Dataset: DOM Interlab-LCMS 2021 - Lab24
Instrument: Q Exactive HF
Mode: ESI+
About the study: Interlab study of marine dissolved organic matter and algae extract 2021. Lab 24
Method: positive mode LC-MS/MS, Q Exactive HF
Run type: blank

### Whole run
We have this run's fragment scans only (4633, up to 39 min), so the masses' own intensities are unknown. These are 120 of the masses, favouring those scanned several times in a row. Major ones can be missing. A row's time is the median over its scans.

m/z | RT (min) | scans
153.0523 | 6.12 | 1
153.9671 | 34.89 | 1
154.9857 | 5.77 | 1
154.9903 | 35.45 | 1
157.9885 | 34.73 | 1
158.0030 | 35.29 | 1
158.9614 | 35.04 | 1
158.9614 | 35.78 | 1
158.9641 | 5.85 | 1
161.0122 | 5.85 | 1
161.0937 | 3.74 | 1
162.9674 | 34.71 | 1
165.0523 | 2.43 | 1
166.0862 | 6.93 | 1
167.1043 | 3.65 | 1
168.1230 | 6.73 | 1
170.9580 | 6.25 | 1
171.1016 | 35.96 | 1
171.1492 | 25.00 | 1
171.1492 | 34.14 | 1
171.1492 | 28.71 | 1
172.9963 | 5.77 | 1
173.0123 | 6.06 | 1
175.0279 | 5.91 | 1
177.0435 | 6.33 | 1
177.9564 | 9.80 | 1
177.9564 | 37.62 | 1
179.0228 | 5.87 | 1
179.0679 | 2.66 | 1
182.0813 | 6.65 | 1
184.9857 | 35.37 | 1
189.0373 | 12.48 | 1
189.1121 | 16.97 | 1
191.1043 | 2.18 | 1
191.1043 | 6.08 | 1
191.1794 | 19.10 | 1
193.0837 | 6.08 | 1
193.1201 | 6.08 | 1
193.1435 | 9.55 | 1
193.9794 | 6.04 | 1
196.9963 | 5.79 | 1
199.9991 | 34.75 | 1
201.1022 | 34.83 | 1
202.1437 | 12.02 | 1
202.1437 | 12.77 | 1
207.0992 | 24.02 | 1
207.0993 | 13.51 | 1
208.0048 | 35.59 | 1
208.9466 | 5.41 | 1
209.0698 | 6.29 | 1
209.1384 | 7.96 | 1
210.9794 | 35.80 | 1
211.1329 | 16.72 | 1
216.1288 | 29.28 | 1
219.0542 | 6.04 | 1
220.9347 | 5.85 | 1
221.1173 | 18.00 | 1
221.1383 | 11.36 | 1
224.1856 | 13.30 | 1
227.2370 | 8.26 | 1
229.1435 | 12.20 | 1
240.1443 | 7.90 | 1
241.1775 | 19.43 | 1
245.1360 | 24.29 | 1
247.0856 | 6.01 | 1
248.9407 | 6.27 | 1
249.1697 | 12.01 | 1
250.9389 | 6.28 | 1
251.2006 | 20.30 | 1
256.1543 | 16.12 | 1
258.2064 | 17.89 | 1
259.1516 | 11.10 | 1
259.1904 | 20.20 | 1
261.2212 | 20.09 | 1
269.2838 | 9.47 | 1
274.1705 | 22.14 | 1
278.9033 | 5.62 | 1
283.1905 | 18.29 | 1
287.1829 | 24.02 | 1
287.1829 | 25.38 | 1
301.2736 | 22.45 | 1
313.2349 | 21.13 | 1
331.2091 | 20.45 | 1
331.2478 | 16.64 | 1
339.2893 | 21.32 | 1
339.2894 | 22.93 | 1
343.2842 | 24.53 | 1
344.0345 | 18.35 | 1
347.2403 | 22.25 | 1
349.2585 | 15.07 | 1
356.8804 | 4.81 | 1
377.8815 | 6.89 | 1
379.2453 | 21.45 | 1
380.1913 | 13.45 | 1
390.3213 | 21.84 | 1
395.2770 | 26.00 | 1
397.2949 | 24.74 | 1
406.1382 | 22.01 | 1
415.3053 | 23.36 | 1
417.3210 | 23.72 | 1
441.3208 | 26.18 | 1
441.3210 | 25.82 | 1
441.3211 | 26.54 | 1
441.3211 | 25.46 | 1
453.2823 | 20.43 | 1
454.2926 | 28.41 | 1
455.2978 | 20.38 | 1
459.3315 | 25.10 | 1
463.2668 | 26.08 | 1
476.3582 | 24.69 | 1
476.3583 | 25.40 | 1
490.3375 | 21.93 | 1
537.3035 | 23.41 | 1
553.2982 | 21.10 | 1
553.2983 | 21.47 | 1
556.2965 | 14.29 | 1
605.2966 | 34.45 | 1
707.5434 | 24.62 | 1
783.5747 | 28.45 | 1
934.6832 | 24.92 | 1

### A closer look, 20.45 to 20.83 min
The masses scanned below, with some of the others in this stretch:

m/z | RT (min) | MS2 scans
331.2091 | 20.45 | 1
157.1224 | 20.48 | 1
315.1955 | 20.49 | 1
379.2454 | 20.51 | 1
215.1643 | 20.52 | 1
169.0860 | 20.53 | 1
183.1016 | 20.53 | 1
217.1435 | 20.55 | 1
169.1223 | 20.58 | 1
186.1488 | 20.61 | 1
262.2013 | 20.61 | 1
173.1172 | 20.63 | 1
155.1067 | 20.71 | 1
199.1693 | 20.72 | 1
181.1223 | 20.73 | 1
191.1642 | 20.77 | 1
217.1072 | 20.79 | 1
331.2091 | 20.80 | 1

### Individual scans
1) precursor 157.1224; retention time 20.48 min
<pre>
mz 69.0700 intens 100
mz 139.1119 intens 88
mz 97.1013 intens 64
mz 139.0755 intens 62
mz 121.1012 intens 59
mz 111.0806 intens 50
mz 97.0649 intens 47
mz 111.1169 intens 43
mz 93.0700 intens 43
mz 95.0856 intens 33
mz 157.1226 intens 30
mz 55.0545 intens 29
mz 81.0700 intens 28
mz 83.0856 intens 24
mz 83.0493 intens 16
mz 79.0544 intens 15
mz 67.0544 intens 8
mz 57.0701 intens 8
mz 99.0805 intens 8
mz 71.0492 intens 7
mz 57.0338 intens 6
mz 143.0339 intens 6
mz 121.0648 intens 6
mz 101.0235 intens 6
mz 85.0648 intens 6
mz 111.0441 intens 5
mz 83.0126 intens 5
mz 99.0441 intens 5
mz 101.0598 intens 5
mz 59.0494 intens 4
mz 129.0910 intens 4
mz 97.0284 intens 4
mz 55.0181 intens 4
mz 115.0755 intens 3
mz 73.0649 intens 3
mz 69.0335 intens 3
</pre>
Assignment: Likely formula C9H16O2 ([M+H]+, ion C9H17O2+). (p = 0.94). Likely class: Lactones.
Structure candidates for C9H16O2 [M+H]+, most likely first: Hept-trans-2-en-1-yl acetate, CCCCC=CCOC(C)=O 3%; hex-2-en-1-yl propanoate, CCCC=CCOC(=O)CC 3%; Delta-nonalactone, CCCCC1CCCC(=O)O1 3%; Allyl hexanoate, C=CCOC(=O)CCCCC 3%; none of these 88%
Assigned peaks: 55.0545 C4H7+; 57.0338 C3H5O+; 57.0701 C4H9+; 59.0494 C3H7O+ (loss of C6H10O); 67.0544 C5H7+ (loss of C4H10O2); 69.0700 C5H9+ (loss of C4H8O2); 71.0492 C4H7O+ (loss of C5H10O); 79.0544 C6H7+; 81.0700 C6H9+ (loss of C3H8O2); 83.0493 C5H7O+ (loss of C4H10O); 83.0856 C6H11+ (loss of C3H6O2); 85.0648 C5H9O+ (loss of C4H8O); 93.0700 C7H9+; 95.0856 C7H11+ (loss of C2H6O2); 97.0649 C6H9O+ (loss of C3H8O); 97.1013 C7H13+ (loss of C2H4O2); 99.0441 C5H7O2+ (loss of C4H10); 99.0805 C6H11O+ (loss of C3H6O); 101.0598 C5H9O2+ (loss of C4H8); 111.0806 C7H11O+ (loss of C2H6O); 111.1169 C8H15+ (loss of CH2O2); 121.1012 C9H13+ (loss of 2 H2O); 139.1119 C9H15O+ (loss of H2O); 157.1226 C9H17O2+ (precursor)

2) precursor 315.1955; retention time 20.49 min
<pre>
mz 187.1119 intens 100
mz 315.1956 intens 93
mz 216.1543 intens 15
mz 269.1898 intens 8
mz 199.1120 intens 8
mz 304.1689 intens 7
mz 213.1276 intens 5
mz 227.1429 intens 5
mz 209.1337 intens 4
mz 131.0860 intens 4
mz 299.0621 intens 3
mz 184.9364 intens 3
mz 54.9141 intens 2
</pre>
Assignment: C20H26O3, [M+H]+: 1,4a-dimethyl-9-oxo-7-propan-2-yl-3,4,10,10a-tetrahydro-2H-phenanthrene-1-carboxylic acid or an isomer (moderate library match). CC(C)c1ccc2c(c1)C(=O)CC1C(C)(C(=O)O)CCCC21C.
Assigned peaks: 131.0860 C10H11+; 187.1119 C13H15O+; 199.1120 C14H15O+; 213.1276 C15H17O+; 227.1429 C16H19O+ (loss of C4H8O2); 269.1898 C19H25O+ (loss of CH2O2); 315.1956 C20H27O3+ (precursor)

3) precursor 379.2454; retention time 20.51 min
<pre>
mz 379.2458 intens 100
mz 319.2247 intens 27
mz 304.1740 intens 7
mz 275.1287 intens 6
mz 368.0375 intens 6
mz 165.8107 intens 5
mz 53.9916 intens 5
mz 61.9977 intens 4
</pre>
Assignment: Tentative composition C20H36NaO5+.

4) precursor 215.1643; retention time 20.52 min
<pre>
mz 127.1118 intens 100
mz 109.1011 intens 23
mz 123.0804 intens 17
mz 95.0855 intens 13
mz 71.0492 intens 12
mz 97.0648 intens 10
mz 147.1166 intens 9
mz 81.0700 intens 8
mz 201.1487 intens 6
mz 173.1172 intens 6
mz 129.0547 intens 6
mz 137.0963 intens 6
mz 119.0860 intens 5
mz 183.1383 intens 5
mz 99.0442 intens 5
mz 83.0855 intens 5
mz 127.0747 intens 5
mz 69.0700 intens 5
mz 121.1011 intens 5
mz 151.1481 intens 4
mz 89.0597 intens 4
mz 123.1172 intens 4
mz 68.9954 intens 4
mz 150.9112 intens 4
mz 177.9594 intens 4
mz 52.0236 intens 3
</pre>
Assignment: Likely formula C12H22O3 ([M+H]+, ion C12H23O3+). (p = 0.94).
Assigned peaks: 69.0700 C5H9+; 71.0492 C4H7O+; 81.0700 C6H9+; 83.0855 C6H11+; 95.0855 C7H11+; 97.0648 C6H9O+; 99.0442 C5H7O2+; 109.1011 C8H13+; 119.0860 C9H11+; 121.1011 C9H13+; 123.1172 C9H15+ (loss of C3H8O3); 127.0747 C7H11O2+ (loss of C5H12O); 127.1118 C8H15O+ (loss of C4H8O2); 129.0547 C6H9O3+ (loss of C6H14); 137.0963 C9H13O+; 147.1166 C11H15+; 151.1481 C11H19+ (loss of CH2O2 + H2O); 173.1172 C9H17O3+ (loss of C3H6); 183.1383 C11H19O2+ (loss of CH4O); 201.1487 C11H21O3+ (loss of CH2)

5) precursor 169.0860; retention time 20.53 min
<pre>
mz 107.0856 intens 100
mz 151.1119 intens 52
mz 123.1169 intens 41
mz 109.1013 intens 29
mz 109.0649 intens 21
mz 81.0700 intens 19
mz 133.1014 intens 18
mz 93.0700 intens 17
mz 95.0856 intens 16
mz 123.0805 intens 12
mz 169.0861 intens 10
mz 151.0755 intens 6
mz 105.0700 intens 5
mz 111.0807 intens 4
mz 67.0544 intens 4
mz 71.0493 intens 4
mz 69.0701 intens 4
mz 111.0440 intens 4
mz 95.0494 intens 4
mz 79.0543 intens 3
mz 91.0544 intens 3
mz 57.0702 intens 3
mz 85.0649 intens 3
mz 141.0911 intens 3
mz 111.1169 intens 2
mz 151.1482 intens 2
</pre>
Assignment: Likely formula C9H12O3 ([M+H]+, ion C9H13O3+). (p = 0.91).
Assigned peaks: 67.0544 C5H7+; 69.0701 C5H9+; 71.0493 C4H7O+ (loss of C5H6O2); 81.0700 C6H9+ (loss of C3H4O3); 93.0700 C7H9+ (loss of C2H4O3); 95.0856 C7H11+ (loss of C2H2O3); 105.0700 C8H9+ (loss of CH2O2 + H2O); 107.0856 C8H11+ (loss of CH2O3); 109.0649 C7H9O+ (loss of C2H4O2); 111.0807 C7H11O+ (loss of C2H2O2); 123.0805 C8H11O+ (loss of CH2O2); 151.0755 C9H11O2+ (loss of H2O); 169.0861 C9H13O3+ (precursor)

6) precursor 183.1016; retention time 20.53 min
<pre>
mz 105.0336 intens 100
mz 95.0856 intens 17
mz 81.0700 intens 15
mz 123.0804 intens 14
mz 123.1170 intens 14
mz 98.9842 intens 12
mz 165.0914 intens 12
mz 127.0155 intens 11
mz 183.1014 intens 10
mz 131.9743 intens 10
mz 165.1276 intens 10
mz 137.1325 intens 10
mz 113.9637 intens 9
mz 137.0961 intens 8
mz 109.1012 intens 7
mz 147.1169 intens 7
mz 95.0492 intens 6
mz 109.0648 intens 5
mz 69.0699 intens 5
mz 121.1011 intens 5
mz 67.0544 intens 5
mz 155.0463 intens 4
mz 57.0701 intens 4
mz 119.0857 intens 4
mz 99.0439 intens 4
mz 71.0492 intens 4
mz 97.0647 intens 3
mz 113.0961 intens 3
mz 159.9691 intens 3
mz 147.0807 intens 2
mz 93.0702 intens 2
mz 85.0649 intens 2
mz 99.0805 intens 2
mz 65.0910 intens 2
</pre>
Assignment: Likely formula C10H14O3 ([M+H]+, ion C10H15O3+). (p = 0.82).
Assigned peaks: 67.0544 C5H7+; 69.0699 C5H9+; 81.0700 C6H9+; 95.0492 C6H7O+ (loss of C4H8O2); 95.0856 C7H11+ (loss of C3H4O3); 105.0336 C7H5O+; 109.0648 C7H9O+ (loss of C3H6O2); 109.1012 C8H13+ (loss of C2H2O3); 121.1011 C9H13+ (loss of CH2O3); 123.0804 C8H11O+ (loss of C2H4O2); 137.0961 C9H13O+ (loss of CH2O2); 165.0914 C10H13O2+ (loss of H2O); 183.1014 C10H15O3+ (precursor)

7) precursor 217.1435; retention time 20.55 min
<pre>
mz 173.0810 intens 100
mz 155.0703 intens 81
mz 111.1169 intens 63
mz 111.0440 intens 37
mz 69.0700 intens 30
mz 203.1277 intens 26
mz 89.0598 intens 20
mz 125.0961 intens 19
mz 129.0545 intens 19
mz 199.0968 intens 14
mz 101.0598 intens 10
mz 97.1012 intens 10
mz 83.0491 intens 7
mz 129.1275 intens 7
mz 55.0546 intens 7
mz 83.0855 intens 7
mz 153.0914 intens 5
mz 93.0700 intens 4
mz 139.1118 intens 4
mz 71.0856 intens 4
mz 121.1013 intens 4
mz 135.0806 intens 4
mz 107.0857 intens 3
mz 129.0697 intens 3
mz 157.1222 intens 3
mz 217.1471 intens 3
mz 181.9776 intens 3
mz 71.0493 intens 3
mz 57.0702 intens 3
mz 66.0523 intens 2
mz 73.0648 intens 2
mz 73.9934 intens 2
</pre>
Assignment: Likely formula C11H20O4 ([M+H]+, ion C11H21O4+). (p = 0.96).
Assigned peaks: 55.0546 C4H7+; 69.0700 C5H9+; 83.0491 C5H7O+; 83.0855 C6H11+; 89.0598 C4H9O2+; 93.0700 C7H9+; 97.1012 C7H13+; 101.0598 C5H9O2+; 111.0440 C6H7O2+; 111.1169 C8H15+; 125.0961 C8H13O+ (loss of C3H8O3); 129.0545 C6H9O3+ (loss of C5H12O); 129.1275 C8H17O+ (loss of C3H4O3); 139.1118 C9H15O+ (loss of C2H6O3); 153.0914 C9H13O2+; 155.0703 C8H11O3+; 173.0810 C8H13O4+ (loss of C3H8); 203.1277 C10H19O4+ (loss of CH2)

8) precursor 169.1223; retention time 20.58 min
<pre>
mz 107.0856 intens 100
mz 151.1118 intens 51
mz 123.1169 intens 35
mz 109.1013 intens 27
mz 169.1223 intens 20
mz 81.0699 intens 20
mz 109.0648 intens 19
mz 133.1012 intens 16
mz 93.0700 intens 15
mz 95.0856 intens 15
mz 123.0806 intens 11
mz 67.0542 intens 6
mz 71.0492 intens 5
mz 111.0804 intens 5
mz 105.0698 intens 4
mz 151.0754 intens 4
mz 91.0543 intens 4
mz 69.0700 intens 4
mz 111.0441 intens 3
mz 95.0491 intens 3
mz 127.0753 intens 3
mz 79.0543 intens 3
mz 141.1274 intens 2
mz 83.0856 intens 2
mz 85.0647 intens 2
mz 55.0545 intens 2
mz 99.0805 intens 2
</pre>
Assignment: Ion formula C10H17O2+; adduct and structure open. (p = 1.00).
Assigned peaks: 67.0542 C5H7+; 71.0492 C4H7O+ (loss of C6H10O); 81.0699 C6H9+ (loss of C4H8O2); 91.0543 C7H7+; 93.0700 C7H9+ (loss of C3H8O2); 95.0856 C7H11+ (loss of C3H6O2); 105.0698 C8H9+; 107.0856 C8H11+ (loss of C2H6O2); 109.0648 C7H9O+ (loss of C3H8O); 109.1013 C8H13+ (loss of C2H4O2); 111.0804 C7H11O+ (loss of C3H6O); 123.0806 C8H11O+ (loss of C2H6O); 123.1169 C9H15+ (loss of CH2O2); 133.1012 C10H13+ (loss of 2 H2O); 151.1118 C10H15O+ (loss of H2O); 169.1223 C10H17O2+ (precursor)

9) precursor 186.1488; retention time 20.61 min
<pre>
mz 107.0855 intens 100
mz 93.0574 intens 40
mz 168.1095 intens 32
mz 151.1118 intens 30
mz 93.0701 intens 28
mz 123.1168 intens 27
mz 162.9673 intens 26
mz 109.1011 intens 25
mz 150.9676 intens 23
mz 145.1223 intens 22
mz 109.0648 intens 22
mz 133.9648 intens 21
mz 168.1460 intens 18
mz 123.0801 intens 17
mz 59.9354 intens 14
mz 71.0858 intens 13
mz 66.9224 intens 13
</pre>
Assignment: Ion formula C10H20NO2+; adduct and structure open. (p = 1.00).
Assigned peaks: 71.0858 C5H11+; 93.0701 C7H9+; 107.0855 C8H11+; 109.0648 C7H9O+; 109.1011 C8H13+ (loss of C2H7NO2); 123.0801 C8H11O+; 123.1168 C9H15+ (loss of CH5NO2); 145.1223 C8H17O2+ (loss of C2H3N); 151.1118 C10H15O+ (loss of H2O + NH3)

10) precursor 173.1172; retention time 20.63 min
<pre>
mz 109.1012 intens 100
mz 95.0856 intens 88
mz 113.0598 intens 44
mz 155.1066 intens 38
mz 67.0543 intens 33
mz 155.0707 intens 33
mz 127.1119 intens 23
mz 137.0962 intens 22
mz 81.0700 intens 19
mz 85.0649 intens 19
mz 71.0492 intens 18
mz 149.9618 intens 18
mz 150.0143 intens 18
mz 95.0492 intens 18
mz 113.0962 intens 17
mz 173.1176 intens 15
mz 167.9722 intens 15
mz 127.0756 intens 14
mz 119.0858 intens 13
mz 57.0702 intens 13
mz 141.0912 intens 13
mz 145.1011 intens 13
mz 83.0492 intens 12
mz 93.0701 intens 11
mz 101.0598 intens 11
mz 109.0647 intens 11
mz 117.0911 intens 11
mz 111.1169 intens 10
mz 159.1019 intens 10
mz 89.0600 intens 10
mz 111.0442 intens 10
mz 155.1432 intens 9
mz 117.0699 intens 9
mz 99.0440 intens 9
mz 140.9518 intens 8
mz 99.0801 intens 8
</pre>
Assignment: Likely formula C9H16O3 ([M+H]+, ion C9H17O3+). (p = 0.92).
Assigned peaks: 57.0702 C4H9+; 67.0543 C5H7+; 71.0492 C4H7O+; 81.0700 C6H9+ (loss of C3H8O3); 83.0492 C5H7O+ (loss of C4H10O2); 85.0649 C5H9O+ (loss of C4H8O2); 89.0600 C4H9O2+ (loss of C5H8O); 93.0701 C7H9+; 95.0492 C6H7O+; 95.0856 C7H11+ (loss of C2H6O3); 99.0440 C5H7O2+ (loss of C4H10O); 99.0801 C6H11O+ (loss of C3H6O2); 101.0598 C5H9O2+ (loss of C4H8O); 109.0647 C7H9O+; 109.1012 C8H13+ (loss of CH2O2 + H2O); 111.0442 C6H7O2+; 111.1169 C8H15+ (loss of CH2O3); 113.0598 C6H9O2+ (loss of C3H8O); 113.0962 C7H13O+ (loss of C2H4O2); 117.0911 C6H13O2+ (loss of C3H4O); 119.0858 C9H11+ (loss of 3 H2O); 127.0756 C7H11O2+ (loss of C2H6O); 127.1119 C8H15O+ (loss of CH2O2); 137.0962 C9H13O+ (loss of 2 H2O); 141.0912 C8H13O2+ (loss of CH4O); 155.1066 C9H15O2+ (loss of H2O); 159.1019 C8H15O3+ (loss of CH2); 173.1176 C9H17O3+ (precursor)

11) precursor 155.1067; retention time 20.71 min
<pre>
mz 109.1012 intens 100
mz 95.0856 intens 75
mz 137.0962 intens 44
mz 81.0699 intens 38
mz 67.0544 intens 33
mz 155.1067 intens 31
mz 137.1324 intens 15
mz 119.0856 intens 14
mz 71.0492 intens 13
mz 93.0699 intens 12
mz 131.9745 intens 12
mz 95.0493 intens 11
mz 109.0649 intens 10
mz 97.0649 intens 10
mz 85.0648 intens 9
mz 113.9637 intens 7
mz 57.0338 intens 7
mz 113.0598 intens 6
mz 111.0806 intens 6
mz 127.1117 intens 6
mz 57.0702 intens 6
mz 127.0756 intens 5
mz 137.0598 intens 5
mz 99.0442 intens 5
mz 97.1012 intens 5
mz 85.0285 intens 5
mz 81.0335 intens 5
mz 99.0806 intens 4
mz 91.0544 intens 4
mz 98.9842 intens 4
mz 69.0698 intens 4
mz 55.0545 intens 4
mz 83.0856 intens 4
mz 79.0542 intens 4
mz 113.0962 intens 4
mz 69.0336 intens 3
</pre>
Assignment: Likely formula C9H14O2 ([M+H]+, ion C9H15O2+). (p = 0.82).
Structure candidates for C9H14O2 [M+H]+, most likely first: 5-pent-1-enyloxolan-2-one, CCCC=CC1CCC(=O)O1 18%; none of these 82%
Assigned peaks: 57.0338 C3H5O+ (loss of C6H10O); 57.0702 C4H9+ (loss of C5H6O2); 67.0544 C5H7+ (loss of C4H8O2); 71.0492 C4H7O+ (loss of C5H8O); 81.0335 C5H5O+ (loss of C4H10O); 81.0699 C6H9+ (loss of C3H6O2); 85.0285 C4H5O2+ (loss of C5H10); 85.0648 C5H9O+ (loss of C4H6O); 91.0544 C7H7+; 93.0699 C7H9+ (loss of C2H6O2); 95.0493 C6H7O+ (loss of C3H8O); 95.0856 C7H11+ (loss of C2H4O2); 97.0649 C6H9O+ (loss of C3H6O); 97.1012 C7H13+ (loss of C2H2O2); 99.0442 C5H7O2+ (loss of C4H8); 99.0806 C6H11O+ (loss of C3H4O); 109.0649 C7H9O+ (loss of C2H6O); 109.1012 C8H13+ (loss of CH2O2); 111.0806 C7H11O+ (loss of C2H4O); 113.0598 C6H9O2+ (loss of C3H6); 119.0856 C9H11+ (loss of 2 H2O); 127.0756 C7H11O2+ (loss of C2H4); 127.1117 C8H15O+ (loss of CO); 137.0962 C9H13O+ (loss of H2O); 155.1067 C9H15O2+ (precursor)

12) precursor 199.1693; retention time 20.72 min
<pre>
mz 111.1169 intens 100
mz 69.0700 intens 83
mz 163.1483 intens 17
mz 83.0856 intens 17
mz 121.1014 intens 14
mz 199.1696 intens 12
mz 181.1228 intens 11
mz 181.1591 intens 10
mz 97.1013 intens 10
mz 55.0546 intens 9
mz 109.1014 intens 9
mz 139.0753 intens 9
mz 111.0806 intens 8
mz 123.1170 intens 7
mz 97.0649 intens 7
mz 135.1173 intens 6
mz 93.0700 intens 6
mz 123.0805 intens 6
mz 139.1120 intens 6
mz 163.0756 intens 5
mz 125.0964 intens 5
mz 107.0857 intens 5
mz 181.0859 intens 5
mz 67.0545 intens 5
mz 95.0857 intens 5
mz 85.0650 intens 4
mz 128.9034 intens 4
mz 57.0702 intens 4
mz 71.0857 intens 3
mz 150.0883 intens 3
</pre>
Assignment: Ion formula C12H23O2+; adduct and structure open. (p = 1.00).
Assigned peaks: 55.0546 C4H7+; 67.0545 C5H7+; 69.0700 C5H9+; 83.0856 C6H11+; 85.0650 C5H9O+; 93.0700 C7H9+; 95.0857 C7H11+; 97.0649 C6H9O+; 97.1013 C7H13+; 107.0857 C8H11+; 109.1014 C8H13+ (loss of C4H10O2); 111.0806 C7H11O+ (loss of C5H12O); 111.1169 C8H15+ (loss of C4H8O2); 121.1014 C9H13+; 123.1170 C9H15+ (loss of C3H8O2); 125.0964 C8H13O+ (loss of C4H10O); 135.1173 C10H15+; 139.1120 C9H15O+ (loss of C3H8O); 163.1483 C12H19+ (loss of 2 H2O); 181.1591 C12H21O+ (loss of H2O); 199.1696 C12H23O2+ (precursor)

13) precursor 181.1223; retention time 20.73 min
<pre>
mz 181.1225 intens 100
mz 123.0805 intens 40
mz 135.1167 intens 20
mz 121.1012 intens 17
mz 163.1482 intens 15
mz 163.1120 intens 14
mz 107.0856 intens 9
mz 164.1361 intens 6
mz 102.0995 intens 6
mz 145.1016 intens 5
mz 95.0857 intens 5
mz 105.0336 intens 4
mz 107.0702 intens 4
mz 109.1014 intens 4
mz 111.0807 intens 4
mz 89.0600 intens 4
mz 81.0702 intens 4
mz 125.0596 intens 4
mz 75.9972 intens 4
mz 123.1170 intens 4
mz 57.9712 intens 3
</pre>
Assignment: Ion formula C11H17O2+; adduct and structure open. (p = 1.00).
Assigned peaks: 81.0702 C6H9+; 95.0857 C7H11+ (loss of C4H6O2); 107.0856 C8H11+ (loss of C3H6O2); 109.1014 C8H13+ (loss of C3H4O2); 111.0807 C7H11O+ (loss of C4H6O); 121.1012 C9H13+ (loss of C2H4O2); 123.0805 C8H11O+ (loss of C3H6O); 123.1170 C9H15+ (loss of C2H2O2); 125.0596 C7H9O2+ (loss of C4H8); 135.1167 C10H15+ (loss of CH2O2); 145.1016 C11H13+ (loss of 2 H2O); 163.1120 C11H15O+ (loss of H2O); 181.1225 C11H17O2+ (precursor)

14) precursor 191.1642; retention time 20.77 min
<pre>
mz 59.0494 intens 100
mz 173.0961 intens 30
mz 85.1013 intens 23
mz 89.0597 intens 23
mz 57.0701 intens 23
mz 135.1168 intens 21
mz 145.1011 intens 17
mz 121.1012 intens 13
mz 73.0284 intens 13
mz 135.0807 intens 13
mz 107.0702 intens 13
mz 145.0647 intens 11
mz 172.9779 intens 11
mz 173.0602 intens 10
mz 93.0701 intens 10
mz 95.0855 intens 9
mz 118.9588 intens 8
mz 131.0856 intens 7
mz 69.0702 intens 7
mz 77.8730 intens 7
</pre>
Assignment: Likely formula C10H22O3 ([M+H]+, ion C10H23O3+). (p = 0.94).
Assigned peaks: 57.0701 C4H9+; 59.0494 C3H7O+; 69.0702 C5H9+; 73.0284 C3H5O2+; 85.1013 C6H13+; 89.0597 C4H9O2+; 93.0701 C7H9+; 95.0855 C7H11+; 107.0702 C4H11O3+ (loss of C6H12); 121.1012 C9H13+

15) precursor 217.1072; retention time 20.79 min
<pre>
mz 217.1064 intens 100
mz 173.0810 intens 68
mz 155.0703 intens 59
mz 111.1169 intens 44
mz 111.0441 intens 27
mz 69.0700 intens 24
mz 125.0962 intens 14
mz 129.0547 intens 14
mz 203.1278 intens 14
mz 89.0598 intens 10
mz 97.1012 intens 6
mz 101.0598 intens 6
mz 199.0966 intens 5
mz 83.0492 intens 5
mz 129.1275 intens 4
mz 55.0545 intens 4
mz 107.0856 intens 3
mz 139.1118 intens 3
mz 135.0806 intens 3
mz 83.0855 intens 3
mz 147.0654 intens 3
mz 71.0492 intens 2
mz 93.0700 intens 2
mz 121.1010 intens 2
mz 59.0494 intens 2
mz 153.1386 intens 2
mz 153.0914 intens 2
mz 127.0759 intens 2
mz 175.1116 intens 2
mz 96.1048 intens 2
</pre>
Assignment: Tentative composition C10H17O5+. (p = 0.82).
Assigned peaks: 55.0545 C4H7+; 69.0700 C5H9+; 83.0492 C5H7O+; 89.0598 C4H9O2+; 97.1012 C7H13+; 101.0598 C5H9O2+; 107.0856 C8H11+; 111.0441 C6H7O2+; 111.1169 C8H15+; 125.0962 C8H13O+ (loss of C2H4O4); 129.0547 C6H9O3+ (loss of C4H8O2); 129.1275 C8H17O+ (loss of C2O4); 135.0806 C9H11O+; 139.1118 C9H15O+ (loss of CH2O4); 155.0703 C8H11O3+ (loss of C2H6O2); 173.0810 C8H13O4+ (loss of C2H4O); 199.0966 C10H15O4+ (loss of H2O); 217.1064 C10H17O5+ (precursor)

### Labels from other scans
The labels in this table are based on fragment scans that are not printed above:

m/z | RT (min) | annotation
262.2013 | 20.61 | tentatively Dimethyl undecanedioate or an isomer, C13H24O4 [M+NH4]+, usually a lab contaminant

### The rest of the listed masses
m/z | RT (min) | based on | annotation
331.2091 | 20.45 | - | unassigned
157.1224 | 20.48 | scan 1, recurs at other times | probably C9H16O2 [M+H]+ (perhaps background, or a peak's tail)
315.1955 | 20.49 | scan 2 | tentatively 1,4a-dimethyl-9-oxo-7-propan-2-yl-3,4,10,10a-tetrahydro-2H-phenanthrene-1-carboxylic acid or an isomer, C20H26O3 [M+H]+
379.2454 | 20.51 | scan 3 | tentatively C20H36NaO5+
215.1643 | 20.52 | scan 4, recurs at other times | probably C12H22O3 [M+H]+ (perhaps background, or a peak's tail)
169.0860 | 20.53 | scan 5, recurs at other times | probably C9H12O3 [M+H]+ (perhaps background, or a peak's tail)
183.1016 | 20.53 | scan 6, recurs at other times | probably C10H14O3 [M+H]+ (perhaps background, or a peak's tail)
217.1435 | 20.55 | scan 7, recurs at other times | probably C11H20O4 [M+H]+ (perhaps background, or a peak's tail)
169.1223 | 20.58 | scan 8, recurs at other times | C10H17O2+ (perhaps background, or a peak's tail)
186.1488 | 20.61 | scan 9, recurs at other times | C10H20NO2+ (perhaps background, or a peak's tail)
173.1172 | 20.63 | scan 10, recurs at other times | probably C9H16O3 [M+H]+ (perhaps background, or a peak's tail)
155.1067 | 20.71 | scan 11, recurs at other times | probably C9H14O2 [M+H]+ (perhaps background, or a peak's tail)
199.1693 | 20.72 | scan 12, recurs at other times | C12H23O2+ (perhaps background, or a peak's tail)
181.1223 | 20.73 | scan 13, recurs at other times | C11H17O2+ (perhaps background, or a peak's tail)
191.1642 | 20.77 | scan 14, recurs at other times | probably C10H22O3 [M+H]+ (perhaps background, or a peak's tail)
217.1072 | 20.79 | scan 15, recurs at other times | tentatively C10H17O5+ (perhaps background, or a peak's tail)
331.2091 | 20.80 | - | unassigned